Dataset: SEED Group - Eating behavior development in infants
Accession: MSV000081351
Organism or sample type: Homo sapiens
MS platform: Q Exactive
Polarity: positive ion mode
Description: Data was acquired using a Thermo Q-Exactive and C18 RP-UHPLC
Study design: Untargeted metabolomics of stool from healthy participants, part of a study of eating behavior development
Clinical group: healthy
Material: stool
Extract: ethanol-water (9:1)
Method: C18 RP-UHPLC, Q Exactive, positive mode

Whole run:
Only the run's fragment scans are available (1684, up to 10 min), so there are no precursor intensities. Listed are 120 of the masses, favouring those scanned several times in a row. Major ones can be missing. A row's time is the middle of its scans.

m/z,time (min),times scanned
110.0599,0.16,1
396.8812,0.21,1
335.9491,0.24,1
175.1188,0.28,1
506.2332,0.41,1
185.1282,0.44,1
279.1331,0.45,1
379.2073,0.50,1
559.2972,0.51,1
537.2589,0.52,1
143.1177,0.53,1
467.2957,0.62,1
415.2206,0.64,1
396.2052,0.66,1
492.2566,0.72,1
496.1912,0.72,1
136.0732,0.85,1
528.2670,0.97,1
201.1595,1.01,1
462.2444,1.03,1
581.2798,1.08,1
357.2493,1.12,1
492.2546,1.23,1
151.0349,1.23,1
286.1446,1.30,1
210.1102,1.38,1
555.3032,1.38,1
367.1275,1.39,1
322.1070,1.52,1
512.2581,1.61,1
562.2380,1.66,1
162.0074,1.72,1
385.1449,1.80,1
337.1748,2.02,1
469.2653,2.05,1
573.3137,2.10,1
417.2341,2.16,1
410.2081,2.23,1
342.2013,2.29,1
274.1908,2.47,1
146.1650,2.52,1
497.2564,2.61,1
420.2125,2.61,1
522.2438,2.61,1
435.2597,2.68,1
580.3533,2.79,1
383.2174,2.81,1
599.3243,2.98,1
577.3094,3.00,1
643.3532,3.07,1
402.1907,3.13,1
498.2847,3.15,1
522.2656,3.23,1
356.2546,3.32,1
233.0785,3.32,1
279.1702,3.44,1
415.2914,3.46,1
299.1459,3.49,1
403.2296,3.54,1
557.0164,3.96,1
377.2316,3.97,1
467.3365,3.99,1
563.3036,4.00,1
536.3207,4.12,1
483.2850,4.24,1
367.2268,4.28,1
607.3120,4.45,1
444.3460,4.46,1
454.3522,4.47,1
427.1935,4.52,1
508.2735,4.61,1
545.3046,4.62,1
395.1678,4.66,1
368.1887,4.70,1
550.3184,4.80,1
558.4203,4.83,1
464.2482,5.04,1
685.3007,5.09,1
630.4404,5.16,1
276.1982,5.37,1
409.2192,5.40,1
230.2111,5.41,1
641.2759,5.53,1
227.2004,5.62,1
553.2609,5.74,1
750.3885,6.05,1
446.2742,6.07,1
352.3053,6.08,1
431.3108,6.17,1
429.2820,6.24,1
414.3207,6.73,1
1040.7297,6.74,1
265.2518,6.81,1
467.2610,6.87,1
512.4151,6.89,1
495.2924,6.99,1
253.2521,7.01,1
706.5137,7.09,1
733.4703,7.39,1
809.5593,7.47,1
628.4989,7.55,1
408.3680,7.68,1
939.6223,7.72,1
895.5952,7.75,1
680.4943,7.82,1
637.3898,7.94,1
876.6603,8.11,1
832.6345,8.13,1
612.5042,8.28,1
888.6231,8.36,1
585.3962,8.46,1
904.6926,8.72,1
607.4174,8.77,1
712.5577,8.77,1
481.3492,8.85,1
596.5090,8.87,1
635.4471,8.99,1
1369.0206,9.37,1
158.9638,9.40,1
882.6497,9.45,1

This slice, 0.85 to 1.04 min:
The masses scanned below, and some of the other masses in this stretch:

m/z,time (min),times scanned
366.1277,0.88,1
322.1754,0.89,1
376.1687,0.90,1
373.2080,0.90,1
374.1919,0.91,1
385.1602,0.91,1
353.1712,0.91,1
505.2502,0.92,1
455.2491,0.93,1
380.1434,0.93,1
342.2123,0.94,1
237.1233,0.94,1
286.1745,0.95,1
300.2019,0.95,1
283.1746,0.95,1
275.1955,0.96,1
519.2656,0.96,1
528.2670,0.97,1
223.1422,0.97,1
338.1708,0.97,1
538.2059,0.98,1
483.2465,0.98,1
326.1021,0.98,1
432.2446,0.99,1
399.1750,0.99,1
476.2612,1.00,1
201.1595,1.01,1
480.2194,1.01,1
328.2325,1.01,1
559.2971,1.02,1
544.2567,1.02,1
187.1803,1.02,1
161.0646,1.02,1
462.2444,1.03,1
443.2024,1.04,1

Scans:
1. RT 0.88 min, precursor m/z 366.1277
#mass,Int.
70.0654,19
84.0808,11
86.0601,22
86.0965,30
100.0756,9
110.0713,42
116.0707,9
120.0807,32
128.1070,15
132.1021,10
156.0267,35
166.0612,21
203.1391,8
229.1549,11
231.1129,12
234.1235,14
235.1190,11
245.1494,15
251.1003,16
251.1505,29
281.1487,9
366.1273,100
By mass alone: 132.1021 C6H14NO2+, 128.1070 C7H14NO+, 120.0807 C8H10N+, 116.0707 C5H10NO2+, 110.0713 C5H8N3+, 100.0756 C5H10NO+, 86.0965 C5H12N+, 86.0601 C4H8NO+, 84.0808 C5H10N+, 70.0654 C4H8N+.

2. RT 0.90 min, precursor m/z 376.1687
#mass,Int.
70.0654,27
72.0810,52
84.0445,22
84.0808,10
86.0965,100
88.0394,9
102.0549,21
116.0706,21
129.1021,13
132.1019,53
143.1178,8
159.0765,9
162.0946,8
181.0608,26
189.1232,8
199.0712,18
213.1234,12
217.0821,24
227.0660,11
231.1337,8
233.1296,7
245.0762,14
Likely formula C15H25N3O8 ([M+H]+, ion C15H26N3O8+).
Chance of each structure for C15H25N3O8 [M+H]+: 0.06 Glu-Asp-Ile, CCC(C)C(NC(=O)C(CC(=O)O)NC(=O)C(N)CCC(=O)O)C(=O)O; 0.04 Glu-Asp-Leu, CC(C)CC(NC(=O)C(CC(=O)O)NC(=O)C(N)CCC(=O)O)C(=O)O; 0.90 none of these
Peaks: 70.0654 = C4H8N+; 72.0810 = C4H10N+; 84.0445 = C4H6NO+; 84.0808 = C5H10N+; 86.0965 = C5H12N+; 88.0394 = C3H6NO2+; 102.0549 = C4H8NO2+; 116.0706 = C5H10NO2+; 129.1021 = C6H13N2O+; 132.1019 = C6H14NO2+; 143.1178 = C7H15N2O+; 159.0765 = C6H11N2O3+; 181.0608 = C8H9N2O3+; 189.1232 = C8H17N2O3+; 199.0712 = C8H11N2O4+; 213.1234 = C10H17N2O3+; 217.0821 = C8H13N2O5+; 227.0660 = C9H11N2O5+; 231.1337 = C10H19N2O4+; 245.0762 = C9H13N2O6+

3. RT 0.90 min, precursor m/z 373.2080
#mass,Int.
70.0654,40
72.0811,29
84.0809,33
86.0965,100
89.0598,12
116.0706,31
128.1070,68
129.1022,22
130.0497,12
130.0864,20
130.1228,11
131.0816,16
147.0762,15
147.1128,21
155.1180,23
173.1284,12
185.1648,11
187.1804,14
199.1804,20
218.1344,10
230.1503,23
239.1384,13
Ion formula probably C16H29N4O6+.
Peaks: 70.0654 = C4H8N+; 72.0811 = C4H10N+; 84.0809 = C5H10N+; 86.0965 = C5H12N+; 89.0598 = C4H9O2+; 116.0706 = C5H10NO2+; 128.1070 = C7H14NO+; 129.1022 = C6H13N2O+; 130.0497 = C5H8NO3+; 130.0864 = C6H12NO2+; 130.1228 = C7H16NO+; 131.0816 = C5H11N2O2+; 147.0762 = C5H11N2O3+; 147.1128 = C6H15N2O2+; 155.1180 = C8H15N2O+; 173.1284 = C8H17N2O2+; 185.1648 = C10H21N2O+; 187.1804 = C10H23N2O+; 199.1804 = C11H23N2O+; 230.1503 = C10H20N3O3+; 239.1384 = C12H19N2O3+

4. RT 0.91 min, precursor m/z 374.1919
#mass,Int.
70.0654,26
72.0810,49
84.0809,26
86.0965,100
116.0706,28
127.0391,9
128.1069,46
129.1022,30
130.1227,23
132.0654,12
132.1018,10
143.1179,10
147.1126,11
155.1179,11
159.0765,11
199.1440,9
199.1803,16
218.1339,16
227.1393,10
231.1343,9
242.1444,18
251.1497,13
Ion formula probably C16H28N3O7+. This scan alone may not settle the call.
Peaks: 70.0654 = C4H8N+; 72.0810 = C4H10N+; 84.0809 = C5H10N+; 86.0965 = C5H12N+; 116.0706 = C5H10NO2+; 127.0391 = C6H7O3+; 128.1069 = C7H14NO+; 129.1022 = C6H13N2O+; 130.1227 = C7H16NO+; 132.0654 = C5H10NO3+; 132.1018 = C6H14NO2+; 143.1179 = C7H15N2O+; 147.1126 = C6H15N2O2+; 155.1179 = C8H15N2O+; 159.0765 = C6H11N2O3+; 199.1440 = C10H19N2O2+; 199.1803 = C11H23N2O+; 227.1393 = C11H19N2O3+; 231.1343 = C10H19N2O4+; 251.1497 = C11H23O6+

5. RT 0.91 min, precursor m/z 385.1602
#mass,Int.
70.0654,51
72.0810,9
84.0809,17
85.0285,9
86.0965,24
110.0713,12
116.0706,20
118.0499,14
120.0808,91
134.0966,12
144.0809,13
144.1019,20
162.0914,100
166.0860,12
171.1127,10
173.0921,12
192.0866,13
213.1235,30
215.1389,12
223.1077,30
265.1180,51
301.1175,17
Likely formula C17H24N2O8 ([M+H]+, ion C17H25N2O8+).
Peaks: 70.0654 = C4H8N+; 72.0810 = C4H10N+; 84.0809 = C5H10N+; 85.0285 = C4H5O2+; 86.0965 = C5H12N+; 116.0706 = C5H10NO2+; 118.0499 = C4H8NO3+; 120.0808 = C8H10N+; 134.0966 = C9H12N+; 144.0809 = C10H10N+; 144.1019 = C7H14NO2+; 162.0914 = C10H12NO+; 166.0860 = C9H12NO2+; 171.1127 = C8H15N2O2+; 173.0921 = C7H13N2O3+; 192.0866 = C7H14NO5+; 213.1235 = C10H17N2O3+; 215.1389 = C10H19N2O3+; 223.1077 = C11H15N2O3+; 265.1180 = C13H17N2O4+; 301.1175 = C16H17N2O4+

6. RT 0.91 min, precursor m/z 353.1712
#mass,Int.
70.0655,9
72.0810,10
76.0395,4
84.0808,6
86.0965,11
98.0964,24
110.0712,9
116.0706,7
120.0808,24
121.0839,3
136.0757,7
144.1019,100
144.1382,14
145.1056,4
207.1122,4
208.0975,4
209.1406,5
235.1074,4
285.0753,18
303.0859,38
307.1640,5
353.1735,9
Ion formula probably C17H25N2O6+. This scan alone may not settle the call.
Peaks: 70.0655 = C4H8N+; 72.0810 = C4H10N+; 84.0808 = C5H10N+; 86.0965 = C5H12N+; 98.0964 = C6H12N+; 116.0706 = C5H10NO2+; 120.0808 = C8H10N+; 136.0757 = C8H10NO+; 144.1019 = C7H14NO2+; 144.1382 = C8H18NO+; 208.0975 = C11H14NO3+; 307.1640 = C16H23N2O4+; 353.1735 = precursor

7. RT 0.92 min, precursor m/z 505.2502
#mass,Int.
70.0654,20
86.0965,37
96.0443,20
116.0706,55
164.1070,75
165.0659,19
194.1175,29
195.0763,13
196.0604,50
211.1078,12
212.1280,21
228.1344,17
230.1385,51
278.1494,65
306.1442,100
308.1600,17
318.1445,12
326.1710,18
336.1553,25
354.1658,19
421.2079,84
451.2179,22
Ion formula probably C21H37N4O10+.
Peaks: 70.0654 = C4H8N+; 86.0965 = C5H12N+; 96.0443 = C5H6NO+; 116.0706 = C5H10NO2+; 164.1070 = C10H14NO+; 165.0659 = C8H9N2O2+; 194.1175 = C11H16NO2+; 195.0763 = C9H11N2O3+; 196.0604 = C9H10NO4+; 211.1078 = C10H15N2O3+; 212.1280 = C11H18NO3+; 228.1344 = C10H18N3O3+; 230.1385 = C11H20NO4+; 278.1494 = C14H20N3O3+; 308.1600 = C15H22N3O4+; 318.1445 = C18H22O5+•; 326.1710 = C15H24N3O5+; 336.1553 = C18H24O6+•; 354.1658 = C16H24N3O6+; 451.2179 = C21H31N4O7+

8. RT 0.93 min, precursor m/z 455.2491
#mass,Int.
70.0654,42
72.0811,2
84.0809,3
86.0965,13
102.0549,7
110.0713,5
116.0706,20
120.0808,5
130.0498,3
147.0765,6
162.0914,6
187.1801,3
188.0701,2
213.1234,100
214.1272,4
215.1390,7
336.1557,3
Ion formula C21H35N4O7+; adduct and structure open.
Peaks: 70.0654 = C4H8N+; 86.0965 = C5H12N+; 102.0549 = C4H8NO2+; 110.0713 = C5H8N3+; 116.0706 = C5H10NO2+; 120.0808 = C8H10N+; 147.0765 = C5H11N2O3+; 162.0914 = C10H12NO+; 213.1234 = C10H17N2O3+; 215.1390 = C10H19N2O3+

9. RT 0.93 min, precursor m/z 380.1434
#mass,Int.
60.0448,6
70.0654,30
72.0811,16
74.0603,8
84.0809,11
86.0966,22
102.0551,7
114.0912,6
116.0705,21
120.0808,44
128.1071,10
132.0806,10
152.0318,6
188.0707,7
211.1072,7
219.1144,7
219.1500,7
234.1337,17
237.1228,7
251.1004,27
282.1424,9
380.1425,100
Neutral losses: C5H7NO3 to 251.1004. By mass alone: 132.0806 C9H10N+, 128.1071 C7H14NO+, 120.0808 C8H10N+, 116.0705 C5H10NO2+, 102.0551 C4H8NO2+, 86.0966 C5H12N+, 84.0809 C5H10N+, 74.0603 C3H8NO+, 72.0811 C4H10N+, 70.0654 C4H8N+, 60.0448 C2H6NO+. Candidate ion formulas, none certain: C17H22N3O7+, score 0.15.

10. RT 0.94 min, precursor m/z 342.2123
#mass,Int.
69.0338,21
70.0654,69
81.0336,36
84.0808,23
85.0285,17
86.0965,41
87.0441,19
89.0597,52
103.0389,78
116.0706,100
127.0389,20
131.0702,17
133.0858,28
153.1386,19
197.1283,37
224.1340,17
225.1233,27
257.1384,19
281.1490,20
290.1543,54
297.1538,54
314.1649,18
Ion formula probably C14H32NO8+. This scan alone may not settle the call.
Peaks: 69.0338 = C4H5O+; 81.0336 = C5H5O+; 85.0285 = C4H5O2+; 87.0441 = C4H7O2+; 89.0597 = C4H9O2+; 103.0389 = C4H7O3+; 127.0389 = C6H7O3+; 131.0702 = C6H11O3+; 257.1384 = C13H21O5+; 297.1538 = C12H25O8+

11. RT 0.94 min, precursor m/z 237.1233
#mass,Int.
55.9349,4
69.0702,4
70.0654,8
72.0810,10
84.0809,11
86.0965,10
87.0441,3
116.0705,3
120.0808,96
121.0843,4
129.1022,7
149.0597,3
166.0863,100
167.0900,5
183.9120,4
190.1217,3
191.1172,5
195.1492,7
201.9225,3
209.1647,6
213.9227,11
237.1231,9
Ion formula C12H17N2O3+; adduct and structure open. Likely class: Carboxylic acids and derivatives.
Peaks: 69.0702 = C5H9+; 70.0654 = C4H8N+; 72.0810 = C4H10N+; 84.0809 = C5H10N+; 86.0965 = C5H12N+; 120.0808 = C8H10N+; 129.1022 = C6H13N2O+; 166.0863 = C9H12NO2+; 191.1172 = C11H15N2O+; 237.1231 = precursor

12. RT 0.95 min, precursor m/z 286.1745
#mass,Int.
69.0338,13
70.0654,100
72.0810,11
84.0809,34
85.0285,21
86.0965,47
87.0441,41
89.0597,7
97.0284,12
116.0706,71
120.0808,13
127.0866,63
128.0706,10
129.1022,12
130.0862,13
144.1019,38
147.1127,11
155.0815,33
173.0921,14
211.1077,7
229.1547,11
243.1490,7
Likely formula C13H23N3O4 ([M+H]+, ion C13H24N3O4+).
Peaks: 69.0338 = C4H5O+; 70.0654 = C4H8N+; 72.0810 = C4H10N+; 84.0809 = C5H10N+; 85.0285 = C4H5O2+; 86.0965 = C5H12N+; 87.0441 = C4H7O2+; 89.0597 = C4H9O2+; 97.0284 = C5H5O2+; 116.0706 = C5H10NO2+; 120.0808 = C8H10N+; 127.0866 = C6H11N2O+; 128.0706 = C6H10NO2+; 129.1022 = C6H13N2O+; 130.0862 = C6H12NO2+; 144.1019 = C7H14NO2+; 147.1127 = C6H15N2O2+; 155.0815 = C7H11N2O2+; 173.0921 = C7H13N2O3+; 211.1077 = C10H15N2O3+; 229.1547 = C11H21N2O3+

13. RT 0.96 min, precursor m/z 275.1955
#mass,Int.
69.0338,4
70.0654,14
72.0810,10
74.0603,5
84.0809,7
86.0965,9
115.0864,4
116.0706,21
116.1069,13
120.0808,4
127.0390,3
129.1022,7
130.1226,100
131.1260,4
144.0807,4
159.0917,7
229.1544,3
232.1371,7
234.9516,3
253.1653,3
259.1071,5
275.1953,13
Likely formula C13H26N2O4 ([M+H]+, ion C13H27N2O4+).
Chance of each structure for C13H26N2O4 [M+H]+: 0.21 valinoctin A, CCCCCC(N)C(O)C(=O)NC(C(=O)O)C(C)C; 0.04 CC(C)CCC(N)C(O)C(=O)NC(C(=O)O)C(C)C; 0.75 none of these
Peaks: 70.0654 = C4H8N+; 72.0810 = C4H10N+; 74.0603 = C3H8NO+; 84.0809 = C5H10N+; 86.0965 = C5H12N+; 116.0706 = C5H10NO2+; 116.1069 = C6H14NO+; 129.1022 = C6H13N2O+; 130.1226 = C7H16NO+; 159.0917 = C10H11N2+; 275.1953 = precursor

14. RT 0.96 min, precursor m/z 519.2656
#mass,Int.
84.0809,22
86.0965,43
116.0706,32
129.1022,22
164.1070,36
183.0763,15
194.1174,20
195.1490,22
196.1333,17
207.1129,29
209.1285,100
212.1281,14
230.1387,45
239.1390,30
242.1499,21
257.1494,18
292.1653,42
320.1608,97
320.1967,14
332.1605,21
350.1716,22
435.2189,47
By mass alone: 164.1070 C10H14NO+, 129.1022 C6H13N2O+, 116.0706 C5H10NO2+, 86.0965 C5H12N+, 84.0809 C5H10N+. Candidate ion formulas, none certain: C22H39N4O10+, score 0.09.

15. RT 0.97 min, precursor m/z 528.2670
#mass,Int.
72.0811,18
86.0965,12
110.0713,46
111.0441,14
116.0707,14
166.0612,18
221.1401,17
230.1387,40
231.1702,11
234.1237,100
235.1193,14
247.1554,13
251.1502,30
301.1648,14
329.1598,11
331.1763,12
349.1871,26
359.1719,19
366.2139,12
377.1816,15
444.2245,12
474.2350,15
Likely formula C23H37N5O9 ([M+H]+, ion C23H38N5O9+).
Chance of each structure for C23H37N5O9 [M+H]+: 0.17 CC(C)CC(NCC(=O)C(O)C(O)C(O)CO)C(=O)NC(Cc1cnc[nH]1)C(=O)N1CCCC1C(=O)O (in silico); 0.03 CCC(C)C(NCC(=O)C(O)C(O)C(O)CO)C(=O)NC(Cc1cnc[nH]1)C(=O)N1CCCC1C(=O)O (in silico); 0.80 none of these
Peaks: 72.0811 = C4H10N+; 86.0965 = C5H12N+; 110.0713 = C5H8N3+; 111.0441 = C6H7O2+; 116.0707 = C5H10NO2+; 166.0612 = C7H8N3O2+; 221.1401 = C11H17N4O+; 231.1702 = C11H23N2O3+; 234.1237 = C12H16N3O2+; 235.1193 = C11H15N4O2+; 247.1554 = C13H19N4O+; 251.1502 = C12H19N4O2+; 329.1598 = C16H25O7+; 359.1719 = C20H25NO5+•; 366.2139 = C17H28N5O4+; 474.2350 = C23H32N5O6+

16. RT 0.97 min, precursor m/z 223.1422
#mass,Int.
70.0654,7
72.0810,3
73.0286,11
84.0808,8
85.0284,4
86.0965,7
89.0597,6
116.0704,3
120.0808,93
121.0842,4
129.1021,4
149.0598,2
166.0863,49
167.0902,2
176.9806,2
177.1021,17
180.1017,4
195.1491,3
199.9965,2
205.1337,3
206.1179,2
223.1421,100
By mass alone: 120.0808 C8H10N+, 89.0597 C4H9O2+, 86.0965 C5H12N+, 84.0808 C5H10N+, 73.0286 C3H5O2+, 70.0654 C4H8N+.

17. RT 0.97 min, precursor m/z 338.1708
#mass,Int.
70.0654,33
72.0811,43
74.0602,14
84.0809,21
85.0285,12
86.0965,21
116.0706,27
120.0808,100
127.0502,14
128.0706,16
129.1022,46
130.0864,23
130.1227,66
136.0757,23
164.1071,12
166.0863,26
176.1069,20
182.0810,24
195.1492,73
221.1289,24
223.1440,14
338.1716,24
Ion formula probably C16H24N3O5+.
Chance of each structure for C16H23N3O5 [M+H]+: 0.14 Gly-Val-Tyr, CC(C)C(NC(=O)CN)C(=O)NC(Cc1ccc(O)cc1)C(=O)O; 0.05 Thr-Phe-Ala, CC(NC(=O)C(Cc1ccccc1)NC(=O)C(N)C(C)O)C(=O)O; 0.04 Thr-Ala-Phe, CC(NC(=O)C(N)C(C)O)C(=O)NC(Cc1ccccc1)C(=O)O; 0.03 Ala-Thr-Phe, CC(N)C(=O)NC(C(=O)NC(Cc1ccccc1)C(=O)O)C(C)O; 0.74 none of these
Peaks: 70.0654 = C4H8N+; 72.0811 = C4H10N+; 74.0602 = C3H8NO+; 84.0809 = C5H10N+; 85.0285 = C4H5O2+; 86.0965 = C5H12N+; 116.0706 = C5H10NO2+; 120.0808 = C8H10N+; 127.0502 = C5H7N2O2+; 128.0706 = C6H10NO2+; 129.1022 = C6H13N2O+; 130.0864 = C6H12NO2+; 130.1227 = C7H16NO+; 136.0757 = C8H10NO+; 164.1071 = C10H14NO+; 166.0863 = C9H12NO2+; 176.1069 = C11H14NO+; 182.0810 = C9H12NO3+; 195.1492 = C11H19N2O+; 221.1289 = C12H17N2O2+; 223.1440 = C12H19N2O2+; 338.1716 = precursor

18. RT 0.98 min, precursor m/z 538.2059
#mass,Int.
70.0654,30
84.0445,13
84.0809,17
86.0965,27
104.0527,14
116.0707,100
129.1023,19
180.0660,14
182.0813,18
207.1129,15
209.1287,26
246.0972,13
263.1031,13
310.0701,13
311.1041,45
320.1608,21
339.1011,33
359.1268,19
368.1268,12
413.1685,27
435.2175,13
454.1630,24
Likely formula C21H35N3O11S ([M+H]+, ion C21H36N3O11S+).
Chance of each structure for C21H35N3O11S [M+H]+: 0.21 CSCCC(NC(=O)C(CCC(=O)O)NCC(=O)C(O)C(O)C(O)CO)C(=O)N1CCCC1C(=O)O (in silico); 0.79 none of these
Peaks: 70.0654 = C4H8N+; 84.0445 = C4H6NO+; 84.0809 = C5H10N+; 86.0965 = C5H12N+; 104.0527 = C4H10NS+; 116.0707 = C5H10NO2+; 129.1023 = C6H13N2O+; 180.0660 = C9H10NO3+; 182.0813 = C9H12NO3+; 207.1129 = C11H15N2O2+; 209.1287 = C11H17N2O2+; 246.0972 = C10H16NO6+; 263.1031 = C13H15N2O4+; 310.0701 = C9H16N3O7S+; 320.1608 = C16H22N3O4+; 359.1268 = C15H23N2O6S+; 368.1268 = C18H24O6S+•; 413.1685 = C19H27NO9+•; 435.2175 = C19H35N2O7S+; 454.1630 = C20H28N3O7S+

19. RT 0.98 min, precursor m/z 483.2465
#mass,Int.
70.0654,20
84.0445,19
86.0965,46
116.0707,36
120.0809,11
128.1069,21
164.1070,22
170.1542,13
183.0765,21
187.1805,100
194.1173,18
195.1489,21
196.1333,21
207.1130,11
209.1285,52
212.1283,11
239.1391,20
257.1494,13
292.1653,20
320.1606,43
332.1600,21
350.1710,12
Ion formula probably C22H35N4O8+.
Peaks: 70.0654 = C4H8N+; 84.0445 = C4H6NO+; 86.0965 = C5H12N+; 116.0707 = C5H10NO2+; 120.0809 = C8H10N+; 128.1069 = C7H14NO+; 164.1070 = C10H14NO+; 170.1542 = C10H20NO+; 183.0765 = C8H11N2O3+; 187.1805 = C10H23N2O+; 194.1173 = C11H16NO2+; 195.1489 = C11H19N2O+; 196.1333 = C11H18NO2+; 207.1130 = C11H15N2O2+; 209.1285 = C11H17N2O2+; 212.1283 = C11H18NO3+; 239.1391 = C12H19N2O3+; 257.1494 = C12H21N2O4+; 292.1653 = C15H22N3O3+; 320.1606 = C16H22N3O4+; 332.1600 = C17H22N3O4+; 350.1710 = C17H24N3O5+

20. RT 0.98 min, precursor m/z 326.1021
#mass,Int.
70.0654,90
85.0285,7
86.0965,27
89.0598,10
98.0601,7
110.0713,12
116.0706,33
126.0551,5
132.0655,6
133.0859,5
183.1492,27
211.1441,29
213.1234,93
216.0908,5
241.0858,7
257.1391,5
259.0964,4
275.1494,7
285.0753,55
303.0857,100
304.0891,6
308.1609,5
By mass alone: 132.0655 C5H10NO3+, 116.0706 C5H10NO2+, 98.0601 C5H8NO+, 89.0598 C4H9O2+, 86.0965 C5H12N+, 85.0285 C4H5O2+, 70.0654 C4H8N+.

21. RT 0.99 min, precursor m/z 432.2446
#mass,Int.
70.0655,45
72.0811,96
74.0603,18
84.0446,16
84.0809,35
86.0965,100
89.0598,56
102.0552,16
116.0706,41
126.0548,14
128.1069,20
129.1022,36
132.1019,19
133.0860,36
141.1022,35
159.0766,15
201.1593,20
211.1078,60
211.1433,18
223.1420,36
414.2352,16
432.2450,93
Neutral losses: H2O to 414.2352. By mass alone: 159.0766 C6H11N2O3+, 141.1022 C7H13N2O+, 132.1019 C6H14NO2+, 129.1022 C6H13N2O+, 128.1069 C7H14NO+, 116.0706 C5H10NO2+, 102.0552 C4H8NO2+, 89.0598 C4H9O2+, 86.0965 C5H12N+, 84.0809 C5H10N+, 84.0446 C4H6NO+, 74.0603 C3H8NO+, 72.0811 C4H10N+, 70.0655 C4H8N+. Candidate ion formulas, none certain: C18H34N5O7+, score 0.39.

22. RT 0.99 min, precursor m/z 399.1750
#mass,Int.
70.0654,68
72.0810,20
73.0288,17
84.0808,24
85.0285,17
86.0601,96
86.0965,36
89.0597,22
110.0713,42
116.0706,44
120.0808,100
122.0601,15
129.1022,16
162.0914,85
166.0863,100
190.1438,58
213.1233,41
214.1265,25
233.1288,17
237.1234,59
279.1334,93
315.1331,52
Likely formula C18H26N2O8 ([M+H]+, ion C18H27N2O8+).
Chance of each structure for C18H26N2O8 [M+H]+: 0.12 CC(NC1OC(CO)C(O)C(O)C1O)C(=O)NC(Cc1ccccc1)C(=O)O (in silico); 0.88 none of these
Peaks: 70.0654 = C4H8N+; 72.0810 = C4H10N+; 73.0288 = C3H5O2+; 84.0808 = C5H10N+; 85.0285 = C4H5O2+; 86.0601 = C4H8NO+; 86.0965 = C5H12N+; 89.0597 = C4H9O2+; 116.0706 = C5H10NO2+; 120.0808 = C8H10N+; 122.0601 = C7H8NO+; 129.1022 = C6H13N2O+; 162.0914 = C10H12NO+; 166.0863 = C9H12NO2+; 190.1438 = C9H20NO3+; 213.1233 = C10H17N2O3+; 233.1288 = C13H17N2O2+; 237.1234 = C12H17N2O3+; 279.1334 = C14H19N2O4+; 315.1331 = C17H19N2O4+

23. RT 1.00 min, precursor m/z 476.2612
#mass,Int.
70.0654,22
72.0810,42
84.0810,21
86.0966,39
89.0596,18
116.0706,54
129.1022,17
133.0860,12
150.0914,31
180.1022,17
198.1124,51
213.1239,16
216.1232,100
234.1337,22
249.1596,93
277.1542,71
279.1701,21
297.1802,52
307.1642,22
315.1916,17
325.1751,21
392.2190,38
Likely formula C21H37N3O9 ([M+H]+, ion C21H38N3O9+).
Chance of each structure for C21H37N3O9 [M+H]+: 0.11 CC(C)C(NCC(=O)C(O)C(O)C(O)CO)C(=O)NC(C(=O)N1CCCC1C(=O)O)C(C)C (in silico); 0.89 none of these
Peaks: 70.0654 = C4H8N+; 72.0810 = C4H10N+; 84.0810 = C5H10N+; 86.0966 = C5H12N+; 89.0596 = C4H9O2+; 116.0706 = C5H10NO2+; 129.1022 = C6H13N2O+; 150.0914 = C9H12NO+; 180.1022 = C10H14NO2+; 198.1124 = C10H16NO3+; 213.1239 = C10H17N2O3+; 216.1232 = C10H18NO4+; 234.1337 = C10H20NO5+; 249.1596 = C14H21N2O2+; 279.1701 = C15H23N2O3+; 297.1802 = C15H25N2O4+; 315.1916 = C15H27N2O5+; 325.1751 = C16H25N2O5+; 392.2190 = C20H30N3O5+

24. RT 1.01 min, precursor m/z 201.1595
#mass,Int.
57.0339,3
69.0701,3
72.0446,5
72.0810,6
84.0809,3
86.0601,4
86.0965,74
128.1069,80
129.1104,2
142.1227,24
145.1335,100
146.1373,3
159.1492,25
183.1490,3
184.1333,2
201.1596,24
[M+H]+ of C10H20N2O2; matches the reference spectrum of CCC(=O)NCCCCCNC(C)=O.
Peaks: 57.0339 = C3H5O+; 69.0701 = C5H9+; 72.0446 = C3H6NO+; 72.0810 = C4H10N+; 84.0809 = C5H10N+; 86.0601 = C4H8NO+; 86.0965 = C5H12N+; 128.1069 = C7H14NO+; 142.1227 = C8H16NO+; 145.1335 = C7H17N2O+; 159.1492 = C8H19N2O+; 183.1490 = C10H19N2O+; 184.1333 = C10H18NO2+; 201.1596 = precursor

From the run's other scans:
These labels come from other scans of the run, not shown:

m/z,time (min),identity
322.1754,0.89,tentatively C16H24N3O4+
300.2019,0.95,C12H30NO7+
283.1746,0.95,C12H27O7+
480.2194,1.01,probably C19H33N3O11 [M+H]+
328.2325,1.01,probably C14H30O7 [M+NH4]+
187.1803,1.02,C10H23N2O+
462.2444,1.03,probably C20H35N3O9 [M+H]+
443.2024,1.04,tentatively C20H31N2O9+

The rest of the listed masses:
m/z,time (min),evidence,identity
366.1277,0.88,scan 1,unlabelled
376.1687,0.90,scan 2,probably C15H25N3O8 [M+H]+
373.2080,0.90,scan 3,tentatively C16H29N4O6+
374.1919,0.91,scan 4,tentatively C16H28N3O7+
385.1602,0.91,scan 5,probably C17H24N2O8 [M+H]+
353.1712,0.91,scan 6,tentatively C17H25N2O6+
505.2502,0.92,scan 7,tentatively C21H37N4O10+
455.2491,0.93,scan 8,C21H35N4O7+
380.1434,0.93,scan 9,unlabelled
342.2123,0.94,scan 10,tentatively C14H32NO8+
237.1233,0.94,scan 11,C12H17N2O3+
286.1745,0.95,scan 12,probably C13H23N3O4 [M+H]+
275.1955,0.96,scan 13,probably C13H26N2O4 [M+H]+
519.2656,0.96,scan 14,unlabelled
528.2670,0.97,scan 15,probably C23H37N5O9 [M+H]+
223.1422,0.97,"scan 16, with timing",probably [M+Na]+ of the molecule that gives 201.1595 (putatively CCC(=O)NCCCCCNC(C)=O)
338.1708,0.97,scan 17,tentatively C16H24N3O5+
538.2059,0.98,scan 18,probably C21H35N3O11S [M+H]+
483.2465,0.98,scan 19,tentatively C22H35N4O8+
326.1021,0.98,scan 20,unlabelled
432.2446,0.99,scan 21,unlabelled
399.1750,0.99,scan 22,probably C18H26N2O8 [M+H]+
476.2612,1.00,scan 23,probably C21H37N3O9 [M+H]+
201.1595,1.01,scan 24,"putatively CCC(=O)NCCCCCNC(C)=O, C10H20N2O2 [M+H]+"
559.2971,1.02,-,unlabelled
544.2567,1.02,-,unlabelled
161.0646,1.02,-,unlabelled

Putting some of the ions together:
- At 1.01 min, 2 masses probably come from one molecule, putatively CCC(=O)NCCCCCNC(C)=O (C10H20N2O2): 201.1595 [M+H]+ and 223.1422 [M+Na]+.